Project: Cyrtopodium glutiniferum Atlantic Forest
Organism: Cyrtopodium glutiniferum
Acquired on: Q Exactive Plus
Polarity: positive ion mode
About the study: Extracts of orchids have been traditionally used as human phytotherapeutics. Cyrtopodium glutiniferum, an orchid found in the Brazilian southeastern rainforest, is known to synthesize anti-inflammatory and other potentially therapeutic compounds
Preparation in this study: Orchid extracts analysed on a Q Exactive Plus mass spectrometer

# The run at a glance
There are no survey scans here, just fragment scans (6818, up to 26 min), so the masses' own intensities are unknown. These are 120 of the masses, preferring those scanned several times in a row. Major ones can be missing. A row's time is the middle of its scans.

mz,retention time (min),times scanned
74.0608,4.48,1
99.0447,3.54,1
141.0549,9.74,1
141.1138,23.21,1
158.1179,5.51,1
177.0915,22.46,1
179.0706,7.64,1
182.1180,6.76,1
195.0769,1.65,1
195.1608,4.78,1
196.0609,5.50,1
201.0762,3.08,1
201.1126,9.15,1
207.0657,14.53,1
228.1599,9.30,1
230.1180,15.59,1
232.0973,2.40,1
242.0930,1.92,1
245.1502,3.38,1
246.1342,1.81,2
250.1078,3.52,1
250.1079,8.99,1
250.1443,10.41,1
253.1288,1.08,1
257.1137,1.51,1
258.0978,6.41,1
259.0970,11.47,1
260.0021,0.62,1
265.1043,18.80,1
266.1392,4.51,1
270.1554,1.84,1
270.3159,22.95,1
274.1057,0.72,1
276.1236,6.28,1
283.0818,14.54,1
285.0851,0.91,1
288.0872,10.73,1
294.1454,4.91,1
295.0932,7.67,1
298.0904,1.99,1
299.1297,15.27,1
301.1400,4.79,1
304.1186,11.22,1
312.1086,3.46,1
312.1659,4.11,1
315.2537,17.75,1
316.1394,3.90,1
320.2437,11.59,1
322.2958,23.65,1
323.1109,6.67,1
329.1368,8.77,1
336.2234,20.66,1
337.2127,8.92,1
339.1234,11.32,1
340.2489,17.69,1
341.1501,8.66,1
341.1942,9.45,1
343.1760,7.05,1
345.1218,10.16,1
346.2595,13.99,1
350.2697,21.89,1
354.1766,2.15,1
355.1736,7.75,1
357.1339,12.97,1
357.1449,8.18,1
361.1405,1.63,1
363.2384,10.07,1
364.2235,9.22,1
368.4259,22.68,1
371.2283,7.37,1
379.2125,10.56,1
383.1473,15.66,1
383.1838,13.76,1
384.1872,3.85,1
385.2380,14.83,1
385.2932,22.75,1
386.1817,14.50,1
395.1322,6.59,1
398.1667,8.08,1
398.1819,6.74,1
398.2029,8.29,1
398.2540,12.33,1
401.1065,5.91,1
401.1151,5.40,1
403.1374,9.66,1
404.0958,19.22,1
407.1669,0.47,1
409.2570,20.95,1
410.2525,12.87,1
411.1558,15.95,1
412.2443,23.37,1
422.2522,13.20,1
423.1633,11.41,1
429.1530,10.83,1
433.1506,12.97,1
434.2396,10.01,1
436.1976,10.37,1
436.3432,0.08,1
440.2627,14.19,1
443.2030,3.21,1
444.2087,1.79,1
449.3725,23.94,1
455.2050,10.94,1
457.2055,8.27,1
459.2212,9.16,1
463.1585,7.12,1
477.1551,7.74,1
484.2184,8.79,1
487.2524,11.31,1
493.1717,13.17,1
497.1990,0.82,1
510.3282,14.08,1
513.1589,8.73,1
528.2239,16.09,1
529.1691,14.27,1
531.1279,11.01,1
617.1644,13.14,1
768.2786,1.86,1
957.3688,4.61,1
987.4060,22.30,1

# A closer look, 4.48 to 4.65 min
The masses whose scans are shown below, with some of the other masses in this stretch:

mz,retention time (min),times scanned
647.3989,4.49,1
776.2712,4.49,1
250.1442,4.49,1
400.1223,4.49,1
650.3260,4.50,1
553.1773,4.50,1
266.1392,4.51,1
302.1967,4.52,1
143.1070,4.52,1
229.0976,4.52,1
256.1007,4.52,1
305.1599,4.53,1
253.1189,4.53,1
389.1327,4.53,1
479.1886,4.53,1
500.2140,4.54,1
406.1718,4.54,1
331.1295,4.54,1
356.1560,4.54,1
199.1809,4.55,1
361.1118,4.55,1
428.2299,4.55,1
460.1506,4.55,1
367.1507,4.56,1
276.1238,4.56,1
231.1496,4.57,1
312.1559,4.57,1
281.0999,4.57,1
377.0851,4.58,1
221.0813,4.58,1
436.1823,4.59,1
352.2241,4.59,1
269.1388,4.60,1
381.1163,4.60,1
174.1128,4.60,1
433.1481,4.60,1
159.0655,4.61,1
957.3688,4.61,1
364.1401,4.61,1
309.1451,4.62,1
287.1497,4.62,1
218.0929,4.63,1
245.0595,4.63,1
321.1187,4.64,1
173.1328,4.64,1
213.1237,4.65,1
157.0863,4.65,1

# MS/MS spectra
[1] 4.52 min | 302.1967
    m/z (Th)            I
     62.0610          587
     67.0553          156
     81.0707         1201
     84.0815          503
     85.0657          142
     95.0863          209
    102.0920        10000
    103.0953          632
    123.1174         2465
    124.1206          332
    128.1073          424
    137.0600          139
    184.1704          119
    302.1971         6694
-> Tentatively CC1(C)CC(OC(=O)CCC(=O)O)CC(C)(C)N1CCO (C15H27NO5, [M+H]+).
Assigned peaks: 62.0610 C2H8NO+; 81.0707 C6H9+; 84.0815 C5H10N+; 102.0920 C5H12NO+; 123.1174 C9H15+; 128.1073 C7H14NO+; 302.1971 C15H28NO5+ (precursor)
Chance of each structure for C15H27NO5 [M+H]+: CC1(C)CC(OC(=O)CCC(=O)O)CC(C)(C)N1CCO (53%); CC1(C)CC(O)CC(C)(C)N1CCOC(=O)CCC(=O)O (5%); CCON1C(C)(C)CC(OC(=O)CCC(=O)O)CC1(C)C (4%); CC(O)N1C(C)(C)CC(OC(=O)CCC(=O)O)CC1(C)C (3%); something else (35%)

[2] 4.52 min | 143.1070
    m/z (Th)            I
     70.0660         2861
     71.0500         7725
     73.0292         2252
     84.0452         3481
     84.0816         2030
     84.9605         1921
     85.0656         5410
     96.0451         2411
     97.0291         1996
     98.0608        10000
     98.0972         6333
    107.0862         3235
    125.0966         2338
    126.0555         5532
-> Mass differences fit H2O to 125.0966, 2 H2O to 107.0862. Fragments with one fitting formula: 125.0966 C8H13O+, 98.0972 C6H12N+, 98.0608 C5H8NO+, 85.0656 C5H9O+, 84.0816 C5H10N+, 84.0452 C4H6NO+, 73.0292 C3H5O2+, 71.0500 C4H7O+, 70.0660 C4H8N+. Often a marker: 84.0816 (lysine or pipecolate immonium), 84.0452 (glutamate or glutamine fragment), 70.0660 (proline immonium); isomers are possible.

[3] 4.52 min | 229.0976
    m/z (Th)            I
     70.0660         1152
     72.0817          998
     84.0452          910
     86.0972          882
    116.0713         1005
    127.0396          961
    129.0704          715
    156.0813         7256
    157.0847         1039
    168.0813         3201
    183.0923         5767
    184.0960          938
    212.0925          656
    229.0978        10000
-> Ion formula C13H13N2O2+; adduct and structure open.
Assigned peaks: 70.0660 C4H8N+; 84.0452 C4H6NO+; 129.0704 C10H9+; 156.0813 C11H10N+ loss of C2H3NO2; 168.0813 C12H10N+ loss of CH3NO2; 183.0923 C12H11N2+ loss of CH2O2; 229.0978 C13H13N2O2+ (precursor)

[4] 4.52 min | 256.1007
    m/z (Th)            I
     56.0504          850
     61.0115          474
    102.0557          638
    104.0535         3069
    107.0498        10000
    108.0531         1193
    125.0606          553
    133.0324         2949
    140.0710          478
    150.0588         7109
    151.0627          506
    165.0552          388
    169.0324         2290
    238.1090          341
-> Ion C12H18NO3S+, likely [M+H]+ of C12H17NO3S; structure open. Likely class: Carboxylic acids and derivatives.
Assigned peaks: 56.0504 C3H6N+; 61.0115 C2H5S+; 102.0557 C4H8NO2+; 104.0535 C4H10NS+; 107.0498 C7H7O+; 125.0606 C7H9O2+; 133.0324 C5H9O2S+; 140.0710 C7H10NO2+; 150.0588 C5H12NO2S+; 169.0324 C8H9O2S+ loss of C4H9NO

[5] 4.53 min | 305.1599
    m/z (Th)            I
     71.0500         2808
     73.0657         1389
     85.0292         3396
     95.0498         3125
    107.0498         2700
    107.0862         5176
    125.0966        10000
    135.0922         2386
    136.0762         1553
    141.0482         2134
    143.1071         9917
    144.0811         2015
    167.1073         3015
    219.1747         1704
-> Best ion formula, uncertain: C14H25O7+.
Assigned peaks: 71.0500 C4H7O+; 73.0657 C4H9O+; 85.0292 C4H5O2+; 95.0498 C6H7O+; 107.0498 C7H7O+; 107.0862 C8H11+; 125.0966 C8H13O+; 143.1071 C8H15O2+; 167.1073 C10H15O2+

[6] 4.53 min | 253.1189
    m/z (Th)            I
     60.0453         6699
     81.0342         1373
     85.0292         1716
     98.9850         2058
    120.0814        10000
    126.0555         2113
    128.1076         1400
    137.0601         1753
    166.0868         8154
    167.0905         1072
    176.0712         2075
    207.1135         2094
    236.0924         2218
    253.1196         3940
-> Likely Ser-phe, NC(CO)C(=O)NC(Cc1ccccc1)C(=O)O or a close isomer (C12H16N2O4, [M+H]+).
Assigned peaks: 60.0453 C2H6NO+; 81.0342 C5H5O+; 85.0292 C4H5O2+; 120.0814 C8H10N+; 126.0555 C6H8NO2+; 128.1076 C7H14NO+; 137.0601 C8H9O2+; 166.0868 C9H12NO2+ loss of C3H5NO2; 176.0712 C10H10NO2+ loss of C2H7NO2; 207.1135 C11H15N2O2+ loss of CH2O2; 236.0924 C12H14NO4+ loss of NH3; 253.1196 C12H17N2O4+ (precursor)

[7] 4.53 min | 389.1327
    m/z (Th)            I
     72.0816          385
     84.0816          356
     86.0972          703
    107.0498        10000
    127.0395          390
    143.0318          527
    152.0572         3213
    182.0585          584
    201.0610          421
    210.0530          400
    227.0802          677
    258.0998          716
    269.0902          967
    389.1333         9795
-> Best ion formula, uncertain: C17H22N2NaO7+. This ion alone may not settle the call.
Assigned peaks: 86.0972 C5H12N+; 107.0498 C7H7O+; 143.0318 C4H8NaO4+; 182.0585 C10H9NNaO+; 227.0802 C11H12N2NaO2+; 269.0902 C13H14N2NaO3+; 389.1333 C17H22N2NaO7+ (precursor)

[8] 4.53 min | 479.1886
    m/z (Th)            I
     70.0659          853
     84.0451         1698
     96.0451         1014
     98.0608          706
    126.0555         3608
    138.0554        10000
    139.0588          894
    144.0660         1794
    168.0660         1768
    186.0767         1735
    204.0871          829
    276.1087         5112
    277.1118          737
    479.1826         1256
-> Likely (NAG)(NAM)-None, CC(=O)NC1C(OC2C(CO)OC(O)C(NC(C)=O)C2OC(C)C(=O)O)OC(CO)C(O)C1O or a close isomer (C19H32N2O13, [M+H-H2O]+).
Assigned peaks: 70.0659 C4H8N+; 84.0451 C4H6NO+; 96.0451 C5H6NO+; 98.0608 C5H8NO+; 126.0555 C6H8NO2+; 138.0554 C7H8NO2+; 144.0660 C6H10NO3+; 168.0660 C8H10NO3+; 186.0767 C8H12NO4+; 204.0871 C8H14NO5+; 276.1087 C11H18NO7+
Chance of each structure: (NAG)(NAM)-None, CC(=O)NC1C(OC2C(CO)OC(O)C(NC(C)=O)C2OC(C)C(=O)O)OC(CO)C(O)C1O as [M+H-H2O]+ (23%); (NAG)(anNAM)-None, CC(=O)NC1C(OC2C3COC(O3)C(NC(C)=O)C2OC(C)C(=O)O)OC(CO)C(O)C1O as [M+H]+ (7%); beta-MurNAc-(1->4)-GlcpNAc, CC(=O)NC1C(O)OC(CO)C(OC2OC(CO)C(O)C(OC(C)C(=O)O)C2NC(C)=O)C1O as [M+H-H2O]+ (7%); CC(=O)NC1C(OC(=O)C(C)OC2C(O)C(CO)OC(O)C2NC(C)=O)OC(CO)C(O)C1O as [M+H-H2O]+ (3%); something else (60%)

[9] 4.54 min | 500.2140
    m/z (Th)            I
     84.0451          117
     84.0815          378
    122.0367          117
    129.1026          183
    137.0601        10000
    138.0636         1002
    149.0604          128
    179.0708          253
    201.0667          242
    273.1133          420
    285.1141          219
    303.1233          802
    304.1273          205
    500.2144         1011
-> Ion C23H34NO11+, likely [M+NH4]+ of C23H30O11; structure open.
Assigned peaks: 137.0601 C8H9O2+; 273.1133 C16H17O4+; 500.2144 C23H34NO11+ (precursor)
Chance of each structure for C23H30O11 [M+NH4]+: Hovetrichoside A, COc1cc(C(CO)C(OC2OC(CO)C(O)C(O)C2O)c2ccc(O)c(OC)c2)ccc1O (12%); COc1cc(C(CO)C(O)c2ccc(OC3OC(CO)C(O)C(O)C3O)c(OC)c2)ccc1O (11%); something else (77%)

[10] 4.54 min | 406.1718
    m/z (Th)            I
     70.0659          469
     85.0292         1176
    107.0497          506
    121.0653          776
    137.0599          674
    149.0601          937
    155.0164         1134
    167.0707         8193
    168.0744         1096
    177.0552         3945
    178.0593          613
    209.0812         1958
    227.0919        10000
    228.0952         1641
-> Ion C17H28NO10+, likely [M+NH4]+ of C17H24O10; structure open.
Assigned peaks: 85.0292 C4H5O2+; 107.0497 C7H7O+; 121.0653 C8H9O+; 137.0599 C8H9O2+; 149.0601 C9H9O2+; 167.0707 C9H11O3+; 177.0552 C10H9O3+; 209.0812 C11H13O4+; 227.0919 C11H15O5+
Chance of each structure for C17H24O10 [M+NH4]+: COc1cc(CCC(=O)O)cc(OC)c1OC1OC(CO)C(O)C(O)C1O (in silico) (16%); COc1cc(CCC(=O)OC2OC(CO)C(O)C(O)C2O)cc(OC)c1O (in silico) (3%); something else (81%)

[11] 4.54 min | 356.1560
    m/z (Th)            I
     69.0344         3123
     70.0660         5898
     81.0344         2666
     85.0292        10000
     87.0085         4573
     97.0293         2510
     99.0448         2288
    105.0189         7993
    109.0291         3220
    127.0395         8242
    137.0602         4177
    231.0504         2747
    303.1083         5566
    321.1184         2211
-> Ion formula C13H26NO10+; adduct and structure open. Possibly formed in the source.
Assigned peaks: 69.0344 C4H5O+; 81.0344 C5H5O+; 85.0292 C4H5O2+; 87.0085 C3H3O3+; 97.0293 C5H5O2+; 99.0448 C5H7O2+; 105.0189 C3H5O4+; 109.0291 C6H5O2+; 127.0395 C6H7O3+; 137.0602 C8H9O2+; 303.1083 C13H19O8+ loss of 2 H2O + NH3

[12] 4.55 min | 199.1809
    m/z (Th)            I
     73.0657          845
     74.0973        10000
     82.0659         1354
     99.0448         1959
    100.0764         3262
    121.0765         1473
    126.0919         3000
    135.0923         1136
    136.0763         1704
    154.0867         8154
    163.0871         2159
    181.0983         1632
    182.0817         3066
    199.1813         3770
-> Ion formula C11H23N2O+; adduct and structure open. This scan alone may not settle the call.

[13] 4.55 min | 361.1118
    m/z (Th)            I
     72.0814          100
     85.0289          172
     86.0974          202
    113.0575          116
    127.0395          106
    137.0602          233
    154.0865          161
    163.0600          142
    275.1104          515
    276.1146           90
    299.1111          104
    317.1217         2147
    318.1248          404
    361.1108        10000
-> Ion C13H22NaO10+, likely [M+Na]+ of C13H22O10; structure open.
Assigned peaks: 85.0289 C4H5O2+; 113.0575 C4H10NaO2+; 127.0395 C6H7O3+; 137.0602 C8H9O2+; 163.0600 C6H11O5+; 299.1111 C12H20NaO7+ loss of CH2O3; 317.1217 C12H22NaO8+ loss of CO2; 361.1108 C13H22NaO10+ (precursor)

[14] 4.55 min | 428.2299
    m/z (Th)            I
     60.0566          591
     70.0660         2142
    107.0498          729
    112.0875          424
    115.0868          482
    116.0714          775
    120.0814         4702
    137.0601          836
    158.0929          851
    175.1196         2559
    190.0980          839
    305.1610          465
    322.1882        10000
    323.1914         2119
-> Ion C22H30N5O4+, likely [M+H]+ of C22H29N5O4; structure open.
Assigned peaks: 70.0660 C4H8N+; 107.0498 C7H7O+; 112.0875 C5H10N3+; 115.0868 C5H11N2O+; 116.0714 C5H10NO2+; 120.0814 C8H10N+; 137.0601 C8H9O2+; 158.0929 C6H12N3O2+; 175.1196 C6H15N4O2+; 190.0980 C10H12N3O+; 322.1882 C15H24N5O3+
Chance of each structure for C22H29N5O4 [M+H]+: NC(N)=NCCCC(NC(=O)C(Cc1ccccc1)NCc1ccccc1O)C(=O)O (in silico) (12%); something else (88%)

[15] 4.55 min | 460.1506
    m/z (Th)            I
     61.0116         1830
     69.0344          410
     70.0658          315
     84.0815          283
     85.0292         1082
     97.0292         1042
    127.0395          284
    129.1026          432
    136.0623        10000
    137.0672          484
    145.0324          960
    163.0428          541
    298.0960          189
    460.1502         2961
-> Ion formula C17H26N5O8S+; adduct and structure open.
Assigned peaks: 61.0116 C2H5S+; 69.0344 C4H5O+; 85.0292 C4H5O2+; 97.0292 C5H5O2+; 129.1026 C6H13N2O+; 136.0623 C5H6N5+; 145.0324 C6H9O2S+; 163.0428 C6H11O3S+; 460.1502 C17H26N5O8S+ (precursor)

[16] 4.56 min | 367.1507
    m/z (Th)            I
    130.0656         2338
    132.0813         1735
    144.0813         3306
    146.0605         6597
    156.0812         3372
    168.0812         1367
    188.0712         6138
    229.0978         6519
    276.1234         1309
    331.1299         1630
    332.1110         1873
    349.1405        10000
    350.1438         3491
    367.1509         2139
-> Tentatively 1-beta-D-Glucopyranosyl-L-tryptophan, NC(Cc1cn(C2OC(CO)C(O)C(O)C2O)c2ccccc12)C(=O)O (C17H22N2O7, [M+H]+).
Assigned peaks: 130.0656 C9H8N+; 132.0813 C9H10N+; 144.0813 C10H10N+; 146.0605 C9H8NO+; 156.0812 C11H10N+; 168.0812 C12H10N+; 188.0712 C11H10NO2+; 229.0978 C13H13N2O2+; 331.1299 C17H19N2O5+ loss of 2 H2O; 349.1405 C17H21N2O6+ loss of H2O; 367.1509 C17H23N2O7+ (precursor)
Chance of each structure for C17H22N2O7 [M+H]+: 1-beta-D-Glucopyranosyl-L-tryptophan, NC(Cc1cn(C2OC(CO)C(O)C(O)C2O)c2ccccc12)C(=O)O (57%); Tryptophan 2-C-mannoside, NC(Cc1c(C2OC(CO)C(O)C(O)C2O)[nH]c2ccccc12)C(=O)O (9%); something else (34%)

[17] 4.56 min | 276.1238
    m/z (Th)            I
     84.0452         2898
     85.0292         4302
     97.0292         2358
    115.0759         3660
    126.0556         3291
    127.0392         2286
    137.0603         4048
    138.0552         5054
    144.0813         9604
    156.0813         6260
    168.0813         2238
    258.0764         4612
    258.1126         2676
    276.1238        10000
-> Ion formula C15H18NO4+; adduct and structure open.
Assigned peaks: 84.0452 C4H6NO+; 85.0292 C4H5O2+; 97.0292 C5H5O2+; 115.0759 C6H11O2+; 126.0556 C6H8NO2+; 127.0392 C6H7O3+; 137.0603 C8H9O2+; 138.0552 C7H8NO2+; 144.0813 C10H10N+; 156.0813 C11H10N+; 168.0813 C12H10N+; 276.1238 C15H18NO4+ (precursor)

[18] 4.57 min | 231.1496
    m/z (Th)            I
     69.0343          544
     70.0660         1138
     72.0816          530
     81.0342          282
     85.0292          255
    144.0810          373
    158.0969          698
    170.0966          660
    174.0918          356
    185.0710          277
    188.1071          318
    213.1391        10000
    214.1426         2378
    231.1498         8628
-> Ion C14H19N2O+, likely [M+H]+ of C14H18N2O; structure open.
Assigned peaks: 69.0343 C4H5O+; 70.0660 C4H8N+; 72.0816 C4H10N+; 158.0969 C11H12N+ loss of C3H7NO; 170.0966 C12H12N+ loss of C2H7NO; 213.1391 C14H17N2+ loss of H2O; 231.1498 C14H19N2O+ (precursor)

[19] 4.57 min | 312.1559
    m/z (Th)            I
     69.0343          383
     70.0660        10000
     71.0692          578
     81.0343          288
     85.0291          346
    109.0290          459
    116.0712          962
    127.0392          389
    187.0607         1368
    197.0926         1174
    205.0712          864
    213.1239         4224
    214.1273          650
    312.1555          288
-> Ion C14H22N3O5+, likely [M+H]+ of C14H21N3O5; structure open.
Assigned peaks: 70.0660 C4H8N+; 109.0290 C6H5O2+; 116.0712 C5H10NO2+; 187.0607 C8H11O5+; 197.0926 C9H13N2O3+; 213.1239 C10H17N2O3+ loss of C4H5NO2; 312.1555 C14H22N3O5+ (precursor)
Chance of each structure for C14H21N3O5 [M+H]+: CC(=O)NCC(=O)N1CCCC1C(=O)N1CCCC1C(=O)O (in silico) (20%); something else (80%)

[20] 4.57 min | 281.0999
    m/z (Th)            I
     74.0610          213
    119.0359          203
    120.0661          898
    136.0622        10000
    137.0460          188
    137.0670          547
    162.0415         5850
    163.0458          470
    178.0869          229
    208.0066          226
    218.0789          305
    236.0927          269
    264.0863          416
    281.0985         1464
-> Ion C10H13N6O4+, likely [M+H]+ of C10H12N6O4; structure open.
Assigned peaks: 120.0661 C4H10NO3+; 136.0622 C5H6N5+; 162.0415 C6H4N5O+; 281.0985 C10H13N6O4+ (precursor)
Chance of each structure for C10H12N6O4 [M+H]+: 3-hydroxy-2-(7H-purin-6-ylcarbamoylamino)butanoic acid, CC(O)C(NC(=O)Nc1ncnc2nc[nH]c12)C(=O)O (61%); something else (39%)

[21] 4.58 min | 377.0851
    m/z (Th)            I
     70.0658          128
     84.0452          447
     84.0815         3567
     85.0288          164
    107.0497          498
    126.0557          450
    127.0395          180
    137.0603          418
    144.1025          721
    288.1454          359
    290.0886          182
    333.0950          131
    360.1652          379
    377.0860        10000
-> Appears at about the same time as scan 13, and the two masses fit one molecule, C13H22O10, as [M+Na]+ there and [M+K]+ here. From this scan alone: Fragments with one fitting formula: 144.1025 C7H14NO2+, 127.0395 C6H7O3+, 126.0557 C6H8NO2+, 107.0497 C7H7O+, 84.0815 C5H10N+, 84.0452 C4H6NO+. Often a marker: 84.0815 (lysine or pipecolate immonium); isomers are possible.

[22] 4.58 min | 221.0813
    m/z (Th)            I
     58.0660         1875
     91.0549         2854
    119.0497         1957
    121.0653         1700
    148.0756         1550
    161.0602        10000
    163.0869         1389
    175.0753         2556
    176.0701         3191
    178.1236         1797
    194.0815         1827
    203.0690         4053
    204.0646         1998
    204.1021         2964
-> Ion formula C12H13O4+; adduct and structure open.

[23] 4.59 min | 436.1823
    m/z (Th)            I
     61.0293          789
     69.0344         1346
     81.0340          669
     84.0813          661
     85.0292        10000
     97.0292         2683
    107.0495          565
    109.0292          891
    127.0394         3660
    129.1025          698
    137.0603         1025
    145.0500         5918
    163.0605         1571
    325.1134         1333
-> Ion C18H30NO11+, likely [M+NH4]+ of C18H26O11; structure open. Likely class: Phenol ethers.
Assigned peaks: 61.0293 C2H5O2+; 69.0344 C4H5O+; 81.0340 C5H5O+; 85.0292 C4H5O2+; 97.0292 C5H5O2+; 107.0495 C7H7O+; 109.0292 C6H5O2+; 127.0394 C6H7O3+; 137.0603 C8H9O2+; 145.0500 C6H9O4+; 163.0605 C6H11O5+
Chance of each structure for C18H26O11 [M+NH4]+: OCC1OC(OC2C(Oc3ccccc3)OC(CO)C(O)C2O)C(O)C(O)C1O (23%); OCC1OC(OC2C(CO)OC(Oc3ccccc3)C(O)C2O)C(O)C(O)C1O (18%); something else (59%)

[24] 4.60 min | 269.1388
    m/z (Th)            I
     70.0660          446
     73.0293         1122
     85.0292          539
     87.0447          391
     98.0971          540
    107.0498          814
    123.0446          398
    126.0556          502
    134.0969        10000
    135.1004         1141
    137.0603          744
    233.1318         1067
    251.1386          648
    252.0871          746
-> Best ion formula, uncertain: C14H21O5+. This spectrum alone may not be enough to confirm it. Much of the strong signal is not assigned to this ion.

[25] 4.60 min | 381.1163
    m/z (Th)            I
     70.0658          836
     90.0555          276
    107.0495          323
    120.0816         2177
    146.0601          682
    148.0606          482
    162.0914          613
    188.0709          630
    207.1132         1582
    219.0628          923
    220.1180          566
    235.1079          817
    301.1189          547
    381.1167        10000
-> Mass differences fit C6H10O5 to 219.0628. Fragments with one fitting formula: 120.0816 C8H10N+, 107.0495 C7H7O+, 90.0555 C3H8NO2+, 70.0658 C4H8N+. Often a marker: 120.0816 (phenylalanine immonium), 70.0658 (proline immonium); isomers are possible.

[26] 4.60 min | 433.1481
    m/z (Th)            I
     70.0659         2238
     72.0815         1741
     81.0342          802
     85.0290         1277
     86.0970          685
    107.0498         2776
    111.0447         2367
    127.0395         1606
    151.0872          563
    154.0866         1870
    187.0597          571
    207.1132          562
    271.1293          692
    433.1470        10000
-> Fragments with one fitting formula: 151.0872 C8H11N2O+, 127.0395 C6H7O3+, 111.0447 C6H7O2+, 107.0498 C7H7O+, 86.0970 C5H12N+, 85.0290 C4H5O2+, 81.0342 C5H5O+, 72.0815 C4H10N+, 70.0659 C4H8N+. Often a marker: 86.0970 (leucine or isoleucine immonium), 70.0659 (proline immonium); isomers are possible.

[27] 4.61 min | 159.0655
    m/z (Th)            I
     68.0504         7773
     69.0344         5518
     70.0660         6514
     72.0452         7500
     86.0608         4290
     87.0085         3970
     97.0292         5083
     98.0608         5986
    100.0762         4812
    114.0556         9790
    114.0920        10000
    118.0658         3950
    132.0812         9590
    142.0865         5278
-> Fragments with one fitting formula: 114.0556 C5H8NO2+, 98.0608 C5H8NO+, 97.0292 C5H5O2+, 87.0085 C3H3O3+, 86.0608 C4H8NO+.

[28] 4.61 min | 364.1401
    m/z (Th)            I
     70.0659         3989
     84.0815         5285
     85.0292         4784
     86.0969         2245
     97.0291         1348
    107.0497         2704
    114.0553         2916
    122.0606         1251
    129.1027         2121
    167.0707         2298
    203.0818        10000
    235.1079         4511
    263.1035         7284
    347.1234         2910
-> Ion C18H22NO7+, likely [M+H]+ of C18H21NO7; structure open. This scan alone may not settle the call.
Assigned peaks: 70.0659 C4H8N+; 84.0815 C5H10N+; 85.0292 C4H5O2+; 86.0969 C5H12N+; 97.0291 C5H5O2+; 107.0497 C7H7O+; 114.0553 C5H8NO2+; 122.0606 C7H8NO+; 167.0707 C9H11O3+
Chance of each structure for C18H21NO7 [M+H]+: CC(=O)OCC1OC(OCc2cnc3ccccc3c2)C(O)C(O)C1O (in silico) (7%); CC(=O)OCC1OC(OCc2ccc3cccnc3c2)C(O)C(O)C1O (in silico) (3%); something else (90%)

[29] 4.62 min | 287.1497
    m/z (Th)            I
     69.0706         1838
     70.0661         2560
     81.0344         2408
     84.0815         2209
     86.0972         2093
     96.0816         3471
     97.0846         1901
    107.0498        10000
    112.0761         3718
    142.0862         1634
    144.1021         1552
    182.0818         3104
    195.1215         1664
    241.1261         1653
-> Fragments with one fitting formula: 112.0761 C6H10NO+, 107.0498 C7H7O+, 96.0816 C6H10N+, 86.0972 C5H12N+, 84.0815 C5H10N+, 69.0706 C5H9+. Often a marker: 86.0972 (leucine or isoleucine immonium), 84.0815 (lysine or pipecolate immonium); isomers are possible.

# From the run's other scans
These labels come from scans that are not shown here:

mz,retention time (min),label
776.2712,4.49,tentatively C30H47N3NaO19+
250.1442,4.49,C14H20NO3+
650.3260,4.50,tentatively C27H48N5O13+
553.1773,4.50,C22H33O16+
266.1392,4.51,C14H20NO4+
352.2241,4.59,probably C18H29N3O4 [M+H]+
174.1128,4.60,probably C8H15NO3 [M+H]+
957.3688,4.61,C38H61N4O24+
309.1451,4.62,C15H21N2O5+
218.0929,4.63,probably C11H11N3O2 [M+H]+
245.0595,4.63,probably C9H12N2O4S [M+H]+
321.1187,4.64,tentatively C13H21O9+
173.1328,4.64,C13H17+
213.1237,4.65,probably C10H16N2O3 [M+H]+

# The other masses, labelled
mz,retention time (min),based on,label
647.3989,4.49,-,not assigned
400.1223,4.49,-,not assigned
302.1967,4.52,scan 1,"tentatively CC1(C)CC(OC(=O)CCC(=O)O)CC(C)(C)N1CCO, C15H27NO5 [M+H]+, usually a lab contaminant"
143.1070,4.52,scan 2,not assigned
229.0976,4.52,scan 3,C13H13N2O2+
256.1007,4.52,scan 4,probably C12H17NO3S [M+H]+
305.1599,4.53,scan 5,tentatively C14H25O7+
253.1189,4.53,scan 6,"likely Ser-phe or an isomer, C12H16N2O4 [M+H]+"
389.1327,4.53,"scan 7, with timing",probably [M+Na]+ of the molecule that gives 367.1507 (tentatively 1-beta-D-Glucopyranosyl-L-tryptophan)
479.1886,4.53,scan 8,"likely (NAG)(NAM)-None or an isomer, C19H32N2O13 [M+H-H2O]+"
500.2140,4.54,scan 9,probably C23H30O11 [M+NH4]+
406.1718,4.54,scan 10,probably C17H24O10 [M+NH4]+
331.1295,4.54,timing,probably [M+H-2H2O]+ of the molecule that gives 367.1507 (tentatively 1-beta-D-Glucopyranosyl-L-tryptophan)
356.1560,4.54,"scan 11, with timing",probably [M+NH4]+ of the molecule that gives 361.1118 (C13H22O10)
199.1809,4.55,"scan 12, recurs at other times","probably C11H23N2O+ (perhaps background, or a peak's tail)"
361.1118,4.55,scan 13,probably C13H22O10 [M+Na]+
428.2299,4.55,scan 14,probably C22H29N5O4 [M+H]+
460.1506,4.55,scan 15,C17H26N5O8S+
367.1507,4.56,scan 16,"tentatively 1-beta-D-Glucopyranosyl-L-tryptophan, C17H22N2O7 [M+H]+"
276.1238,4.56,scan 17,C15H18NO4+
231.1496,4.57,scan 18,probably C14H18N2O [M+H]+
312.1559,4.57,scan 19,probably C14H21N3O5 [M+H]+
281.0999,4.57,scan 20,probably C10H12N6O4 [M+H]+
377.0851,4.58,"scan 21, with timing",probably [M+K]+ of the molecule that gives 361.1118 (C13H22O10)
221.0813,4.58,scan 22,probably C12H13O4+
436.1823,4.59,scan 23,probably C18H26O11 [M+NH4]+
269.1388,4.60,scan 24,tentatively C14H21O5+ (the spectrum may be mixed)
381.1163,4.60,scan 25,not assigned
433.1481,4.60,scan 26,not assigned
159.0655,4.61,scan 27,not assigned
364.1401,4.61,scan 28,probably C18H21NO7 [M+H]+
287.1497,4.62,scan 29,not assigned
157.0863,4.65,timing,probably [M+H-NH3]+ of the molecule that gives 174.1128 (C8H15NO3)

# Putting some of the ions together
- At 4.55 min, 3 masses probably come from one molecule, C13H22O10: 361.1118 [M+Na]+, 356.1560 [M+NH4]+ and 377.0851 [M+K]+.
- At 4.56 min, 3 masses probably come from one molecule, tentatively 1-beta-D-Glucopyranosyl-L-tryptophan (C17H22N2O7): 367.1507 [M+H]+, 389.1327 [M+Na]+ and 331.1295 [M+H-2H2O]+.
- At 4.60 min, 2 masses probably come from one molecule, C8H15NO3: 174.1128 [M+H]+ and 157.0863 [M+H-NH3]+.